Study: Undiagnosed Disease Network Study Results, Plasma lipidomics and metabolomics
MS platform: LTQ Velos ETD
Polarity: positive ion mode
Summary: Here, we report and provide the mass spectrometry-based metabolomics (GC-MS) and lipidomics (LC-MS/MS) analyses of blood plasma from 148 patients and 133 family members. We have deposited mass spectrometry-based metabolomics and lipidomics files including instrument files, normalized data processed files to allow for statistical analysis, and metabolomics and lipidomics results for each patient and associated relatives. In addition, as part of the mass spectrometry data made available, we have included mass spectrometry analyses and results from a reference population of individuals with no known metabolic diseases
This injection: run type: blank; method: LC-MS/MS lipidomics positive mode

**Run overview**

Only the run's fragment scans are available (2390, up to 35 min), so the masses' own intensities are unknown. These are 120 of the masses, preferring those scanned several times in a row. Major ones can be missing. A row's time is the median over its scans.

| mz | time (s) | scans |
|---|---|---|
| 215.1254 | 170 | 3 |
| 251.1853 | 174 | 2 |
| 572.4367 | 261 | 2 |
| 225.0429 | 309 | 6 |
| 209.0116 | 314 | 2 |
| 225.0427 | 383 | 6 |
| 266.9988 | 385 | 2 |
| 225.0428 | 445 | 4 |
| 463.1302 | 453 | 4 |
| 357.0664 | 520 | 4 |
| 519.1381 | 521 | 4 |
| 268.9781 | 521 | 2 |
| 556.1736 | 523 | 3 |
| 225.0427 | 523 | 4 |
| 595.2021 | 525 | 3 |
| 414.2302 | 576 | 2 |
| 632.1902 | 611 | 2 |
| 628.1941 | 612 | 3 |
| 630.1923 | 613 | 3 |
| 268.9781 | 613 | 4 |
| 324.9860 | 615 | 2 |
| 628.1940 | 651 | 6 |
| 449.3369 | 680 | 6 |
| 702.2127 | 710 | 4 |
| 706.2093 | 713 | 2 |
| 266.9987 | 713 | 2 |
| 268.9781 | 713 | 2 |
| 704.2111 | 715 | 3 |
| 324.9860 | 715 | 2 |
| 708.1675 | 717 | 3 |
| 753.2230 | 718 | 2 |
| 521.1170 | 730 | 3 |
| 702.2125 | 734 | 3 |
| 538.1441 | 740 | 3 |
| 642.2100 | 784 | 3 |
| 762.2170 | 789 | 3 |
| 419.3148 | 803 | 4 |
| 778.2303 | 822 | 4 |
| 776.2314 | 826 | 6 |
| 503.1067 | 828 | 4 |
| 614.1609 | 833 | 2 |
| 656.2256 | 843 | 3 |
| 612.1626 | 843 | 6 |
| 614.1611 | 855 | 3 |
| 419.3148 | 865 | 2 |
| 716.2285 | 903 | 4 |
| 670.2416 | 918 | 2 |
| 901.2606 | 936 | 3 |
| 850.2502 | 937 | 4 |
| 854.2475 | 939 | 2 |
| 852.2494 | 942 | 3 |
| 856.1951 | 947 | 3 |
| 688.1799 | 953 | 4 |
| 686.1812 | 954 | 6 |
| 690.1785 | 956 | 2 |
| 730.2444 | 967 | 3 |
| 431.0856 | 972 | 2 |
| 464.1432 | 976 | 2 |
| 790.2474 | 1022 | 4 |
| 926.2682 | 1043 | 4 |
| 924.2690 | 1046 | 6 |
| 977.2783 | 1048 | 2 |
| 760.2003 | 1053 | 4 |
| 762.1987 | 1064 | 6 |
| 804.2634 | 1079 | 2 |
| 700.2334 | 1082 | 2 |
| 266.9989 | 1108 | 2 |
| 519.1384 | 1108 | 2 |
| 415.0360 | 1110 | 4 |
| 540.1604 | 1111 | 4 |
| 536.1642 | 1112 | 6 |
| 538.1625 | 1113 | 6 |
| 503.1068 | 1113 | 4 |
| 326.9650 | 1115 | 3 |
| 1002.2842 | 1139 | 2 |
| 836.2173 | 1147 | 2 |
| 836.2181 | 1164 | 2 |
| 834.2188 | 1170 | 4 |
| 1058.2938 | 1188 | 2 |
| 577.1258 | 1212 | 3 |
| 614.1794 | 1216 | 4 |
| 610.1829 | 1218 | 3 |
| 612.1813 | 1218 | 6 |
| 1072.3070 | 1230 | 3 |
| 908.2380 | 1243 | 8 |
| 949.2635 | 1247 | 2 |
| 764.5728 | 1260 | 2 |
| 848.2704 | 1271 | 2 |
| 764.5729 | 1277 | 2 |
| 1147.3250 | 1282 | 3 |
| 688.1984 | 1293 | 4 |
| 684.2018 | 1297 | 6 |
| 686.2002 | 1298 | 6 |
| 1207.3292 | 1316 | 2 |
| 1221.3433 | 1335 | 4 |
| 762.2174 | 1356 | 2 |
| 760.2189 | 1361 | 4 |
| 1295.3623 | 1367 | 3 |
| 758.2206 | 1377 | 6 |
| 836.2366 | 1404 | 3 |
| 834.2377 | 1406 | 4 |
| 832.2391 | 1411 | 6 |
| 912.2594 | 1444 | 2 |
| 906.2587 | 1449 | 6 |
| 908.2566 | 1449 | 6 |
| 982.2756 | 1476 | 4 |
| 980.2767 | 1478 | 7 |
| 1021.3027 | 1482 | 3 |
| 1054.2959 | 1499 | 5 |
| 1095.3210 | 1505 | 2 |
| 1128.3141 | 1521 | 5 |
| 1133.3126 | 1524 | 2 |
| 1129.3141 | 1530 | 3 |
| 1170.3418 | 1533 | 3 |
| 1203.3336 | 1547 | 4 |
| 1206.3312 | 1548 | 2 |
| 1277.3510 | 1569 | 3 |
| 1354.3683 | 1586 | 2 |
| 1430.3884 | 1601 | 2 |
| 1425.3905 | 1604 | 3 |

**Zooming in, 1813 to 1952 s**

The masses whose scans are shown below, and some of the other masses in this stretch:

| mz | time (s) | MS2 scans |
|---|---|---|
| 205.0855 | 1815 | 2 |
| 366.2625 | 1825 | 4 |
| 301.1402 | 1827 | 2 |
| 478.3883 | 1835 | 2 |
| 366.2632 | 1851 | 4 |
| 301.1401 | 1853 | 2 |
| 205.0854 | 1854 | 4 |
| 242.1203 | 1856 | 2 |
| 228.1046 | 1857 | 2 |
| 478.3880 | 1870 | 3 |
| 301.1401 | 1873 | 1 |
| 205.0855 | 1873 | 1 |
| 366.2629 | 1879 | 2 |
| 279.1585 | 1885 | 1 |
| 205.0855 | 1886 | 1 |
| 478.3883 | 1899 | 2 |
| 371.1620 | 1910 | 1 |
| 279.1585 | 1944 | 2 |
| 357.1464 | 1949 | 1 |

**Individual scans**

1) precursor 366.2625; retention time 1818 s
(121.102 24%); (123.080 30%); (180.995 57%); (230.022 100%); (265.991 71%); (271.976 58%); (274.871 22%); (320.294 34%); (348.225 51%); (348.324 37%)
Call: Best ion formula, uncertain: C21H36NO4+. A better scan would help confirm this.

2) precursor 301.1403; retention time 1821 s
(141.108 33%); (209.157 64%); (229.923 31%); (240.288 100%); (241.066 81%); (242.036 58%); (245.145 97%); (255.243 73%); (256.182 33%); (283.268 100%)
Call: Best ion formula, uncertain: C16H22NaO4+. A better scan would help confirm this.

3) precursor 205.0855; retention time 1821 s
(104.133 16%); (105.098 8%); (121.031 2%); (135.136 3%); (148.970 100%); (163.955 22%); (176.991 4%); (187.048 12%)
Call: Best ion formula, uncertain: C12H13O3+. A better scan would help confirm this. Much of the strong signal is not assigned to this ion.

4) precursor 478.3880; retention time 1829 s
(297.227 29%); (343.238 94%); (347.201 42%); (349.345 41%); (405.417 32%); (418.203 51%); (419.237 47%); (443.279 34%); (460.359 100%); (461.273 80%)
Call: Neutral losses: C5H7NO3 to 349.345. Best ion formula, uncertain: C29H52NO4+. Much of the strong signal is not assigned to this ion.

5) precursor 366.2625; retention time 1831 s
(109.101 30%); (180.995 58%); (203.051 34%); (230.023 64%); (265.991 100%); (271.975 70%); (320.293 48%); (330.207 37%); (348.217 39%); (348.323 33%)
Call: Best ion formula, uncertain: C21H36NO4+. A better scan would help confirm this.

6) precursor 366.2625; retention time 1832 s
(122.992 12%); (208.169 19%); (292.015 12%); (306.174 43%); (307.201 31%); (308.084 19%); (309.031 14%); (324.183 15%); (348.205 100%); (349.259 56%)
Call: Best ion formula, uncertain: C21H36NO4+. A better scan would help confirm this. Much of the strong signal is not assigned to this ion.

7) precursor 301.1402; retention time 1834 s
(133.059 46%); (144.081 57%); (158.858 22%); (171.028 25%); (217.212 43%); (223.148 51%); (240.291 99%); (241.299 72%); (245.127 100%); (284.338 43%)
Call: Best ion formula, uncertain: C16H22NaO4+. A better scan would help confirm this.

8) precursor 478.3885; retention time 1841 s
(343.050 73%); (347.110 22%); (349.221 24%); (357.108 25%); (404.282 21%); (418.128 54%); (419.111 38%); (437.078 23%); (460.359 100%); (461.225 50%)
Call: Best ion formula, uncertain: C29H52NO4+. Much of the strong signal is not assigned to this ion.

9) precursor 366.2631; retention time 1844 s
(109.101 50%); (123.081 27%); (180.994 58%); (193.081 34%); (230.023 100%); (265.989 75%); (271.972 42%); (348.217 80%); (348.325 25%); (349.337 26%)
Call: Best ion formula, uncertain: C21H36NO4+. A better scan would help confirm this.

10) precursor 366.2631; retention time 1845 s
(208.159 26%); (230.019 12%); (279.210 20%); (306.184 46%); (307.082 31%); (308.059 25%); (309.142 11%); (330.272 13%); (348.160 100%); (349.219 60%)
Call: Best ion formula, uncertain: C21H36NO4+. A better scan would help confirm this. Much of the strong signal is not assigned to this ion.

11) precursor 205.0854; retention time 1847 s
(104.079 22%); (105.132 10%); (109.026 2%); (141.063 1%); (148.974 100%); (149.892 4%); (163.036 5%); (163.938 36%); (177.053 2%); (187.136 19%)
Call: Best ion formula, uncertain: C12H13O3+. A better scan would help confirm this. Much of the strong signal is not assigned to this ion.

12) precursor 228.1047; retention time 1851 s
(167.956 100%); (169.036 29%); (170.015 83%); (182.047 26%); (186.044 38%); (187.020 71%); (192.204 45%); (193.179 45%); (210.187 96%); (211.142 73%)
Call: Not annotated.

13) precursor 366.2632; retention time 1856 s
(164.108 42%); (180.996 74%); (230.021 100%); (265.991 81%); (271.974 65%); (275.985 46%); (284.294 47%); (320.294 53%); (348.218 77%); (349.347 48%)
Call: Best ion formula, uncertain: C21H36NO4+. A better scan would help confirm this.

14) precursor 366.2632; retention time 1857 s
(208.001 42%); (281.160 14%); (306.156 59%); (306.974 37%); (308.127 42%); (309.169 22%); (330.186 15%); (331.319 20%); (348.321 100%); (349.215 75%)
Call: Best ion formula, uncertain: C21H36NO4+. A better scan would help confirm this. Much of the strong signal is not assigned to this ion.

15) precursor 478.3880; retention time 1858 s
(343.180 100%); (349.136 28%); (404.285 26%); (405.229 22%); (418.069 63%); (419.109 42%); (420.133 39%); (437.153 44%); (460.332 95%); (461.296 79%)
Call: Best ion formula, uncertain: C29H52NO4+. A better scan would help confirm this. Much of the strong signal is not assigned to this ion.

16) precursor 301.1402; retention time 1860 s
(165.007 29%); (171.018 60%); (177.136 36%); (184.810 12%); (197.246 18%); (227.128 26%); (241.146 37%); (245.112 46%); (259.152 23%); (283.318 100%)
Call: Best ion formula, uncertain: C16H22NaO4+. A better scan would help confirm this. Much of the strong signal is not assigned to this ion.

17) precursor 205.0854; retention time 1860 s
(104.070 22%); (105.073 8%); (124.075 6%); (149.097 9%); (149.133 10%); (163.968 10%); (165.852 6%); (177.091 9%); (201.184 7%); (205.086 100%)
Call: Neutral losses: CO to 177.091. Best ion formula, uncertain: C12H13O3+. A better scan would help confirm this.

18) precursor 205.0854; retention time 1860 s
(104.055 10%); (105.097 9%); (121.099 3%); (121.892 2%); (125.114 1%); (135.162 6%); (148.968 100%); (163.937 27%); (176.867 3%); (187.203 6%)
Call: Best ion formula, uncertain: C12H13O3+. A better scan would help confirm this. Much of the strong signal is not assigned to this ion.

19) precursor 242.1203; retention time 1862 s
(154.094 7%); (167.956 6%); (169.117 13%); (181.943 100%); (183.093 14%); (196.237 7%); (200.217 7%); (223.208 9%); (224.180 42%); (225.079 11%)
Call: Best ion formula, uncertain: C12H20NO2S+. A better scan would help confirm this. Much of the strong signal is not assigned to this ion.

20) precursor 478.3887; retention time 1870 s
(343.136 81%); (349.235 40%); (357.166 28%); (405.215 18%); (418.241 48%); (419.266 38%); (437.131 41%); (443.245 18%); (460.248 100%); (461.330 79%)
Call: Best ion formula, uncertain: C29H52NO4+. Much of the strong signal is not assigned to this ion.

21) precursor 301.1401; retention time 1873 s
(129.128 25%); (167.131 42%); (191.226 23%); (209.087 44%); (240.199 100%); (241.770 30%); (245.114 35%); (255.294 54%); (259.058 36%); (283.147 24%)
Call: Best ion formula, uncertain: C16H22NaO4+. A better scan would help confirm this.

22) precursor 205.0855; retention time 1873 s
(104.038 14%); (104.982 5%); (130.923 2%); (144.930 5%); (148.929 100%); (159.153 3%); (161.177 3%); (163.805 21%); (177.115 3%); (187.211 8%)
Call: Best ion formula, uncertain: C12H13O3+. A better scan would help confirm this. Much of the strong signal is not assigned to this ion.

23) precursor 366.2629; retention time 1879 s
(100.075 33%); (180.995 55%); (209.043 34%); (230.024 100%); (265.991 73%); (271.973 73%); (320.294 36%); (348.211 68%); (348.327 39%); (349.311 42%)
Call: Best ion formula, uncertain: C21H36NO4+. A better scan would help confirm this.

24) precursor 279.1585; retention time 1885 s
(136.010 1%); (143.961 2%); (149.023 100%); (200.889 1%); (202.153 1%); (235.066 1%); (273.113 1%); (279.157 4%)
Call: Likely formula C16H22O4 ([M+H]+, ion C16H23O4+). Likely class: Benzene and substituted derivatives.
Ranked candidates for C16H22O4 [M+H]+: 19% Octyl hydrogen phthalate, CCCCCCCCOC(=O)c1ccccc1C(=O)O; 7% Dibutyl phthalate, CCCCOC(=O)c1ccccc1C(=O)OCCCC; 6% Diisobutyl phthalate, CC(C)COC(=O)c1ccccc1C(=O)OCC(C)C; 68% something else

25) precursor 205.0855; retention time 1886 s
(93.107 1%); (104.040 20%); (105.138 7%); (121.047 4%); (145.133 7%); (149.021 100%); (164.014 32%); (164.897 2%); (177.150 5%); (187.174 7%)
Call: Best ion formula, uncertain: C12H13O3+. A better scan would help confirm this. Much of the strong signal is not assigned to this ion.

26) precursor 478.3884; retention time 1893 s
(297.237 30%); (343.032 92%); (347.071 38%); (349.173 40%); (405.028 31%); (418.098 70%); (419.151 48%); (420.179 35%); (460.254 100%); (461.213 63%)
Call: Best ion formula, uncertain: C29H52NO4+. A better scan would help confirm this. Much of the strong signal is not assigned to this ion.

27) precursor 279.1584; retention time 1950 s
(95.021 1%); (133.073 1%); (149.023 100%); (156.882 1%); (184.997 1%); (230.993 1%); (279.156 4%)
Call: Likely formula C16H22O4 ([M+H]+, ion C16H23O4+). Likely class: Benzene and substituted derivatives.
Ranked candidates for C16H22O4 [M+H]+: 23% Octyl hydrogen phthalate, CCCCCCCCOC(=O)c1ccccc1C(=O)O; 6% Diisobutyl phthalate, CC(C)COC(=O)c1ccccc1C(=O)OCC(C)C; 6% Dibutyl phthalate, CCCCOC(=O)c1ccccc1C(=O)OCCCC; 65% something else

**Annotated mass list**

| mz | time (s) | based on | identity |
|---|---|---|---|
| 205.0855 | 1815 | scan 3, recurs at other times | tentatively C12H13O3+ (the spectrum may be mixed) (perhaps background, or a peak's tail) |
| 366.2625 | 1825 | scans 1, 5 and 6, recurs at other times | tentatively C21H36NO4+ (perhaps background, or a peak's tail) |
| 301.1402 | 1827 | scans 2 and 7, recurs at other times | tentatively C16H22NaO4+ (perhaps background, or a peak's tail) |
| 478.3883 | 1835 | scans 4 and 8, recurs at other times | tentatively C29H52NO4+ (the spectrum may be mixed) (perhaps background, or a peak's tail) |
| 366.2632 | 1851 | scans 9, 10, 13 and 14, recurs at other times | tentatively C21H36NO4+ (perhaps background, or a peak's tail) |
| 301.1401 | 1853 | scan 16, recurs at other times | tentatively C16H22NaO4+ (the spectrum may be mixed) (perhaps background, or a peak's tail) |
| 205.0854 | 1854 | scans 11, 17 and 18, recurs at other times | tentatively C12H13O3+ (the spectrum may be mixed) (perhaps background, or a peak's tail) |
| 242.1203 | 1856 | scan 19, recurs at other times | tentatively C12H20NO2S+ (the spectrum may be mixed) (perhaps background, or a peak's tail) |
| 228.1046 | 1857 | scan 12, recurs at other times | not assigned (perhaps background, or a peak's tail) |
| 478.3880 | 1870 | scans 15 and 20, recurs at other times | tentatively C29H52NO4+ (the spectrum may be mixed) (perhaps background, or a peak's tail) |
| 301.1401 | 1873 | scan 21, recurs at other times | tentatively C16H22NaO4+ (perhaps background, or a peak's tail) |
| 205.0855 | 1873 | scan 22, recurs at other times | tentatively C12H13O3+ (the spectrum may be mixed) (perhaps background, or a peak's tail) |
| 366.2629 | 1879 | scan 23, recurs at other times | tentatively C21H36NO4+ (perhaps background, or a peak's tail) |
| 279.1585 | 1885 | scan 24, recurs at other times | probably C16H22O4 [M+H]+ (perhaps background, or a peak's tail) |
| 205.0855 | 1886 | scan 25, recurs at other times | tentatively C12H13O3+ (the spectrum may be mixed) (perhaps background, or a peak's tail) |
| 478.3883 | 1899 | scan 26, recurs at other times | tentatively C29H52NO4+ (the spectrum may be mixed) (perhaps background, or a peak's tail) |
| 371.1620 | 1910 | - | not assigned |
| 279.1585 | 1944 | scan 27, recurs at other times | probably C16H22O4 [M+H]+ (perhaps background, or a peak's tail) |
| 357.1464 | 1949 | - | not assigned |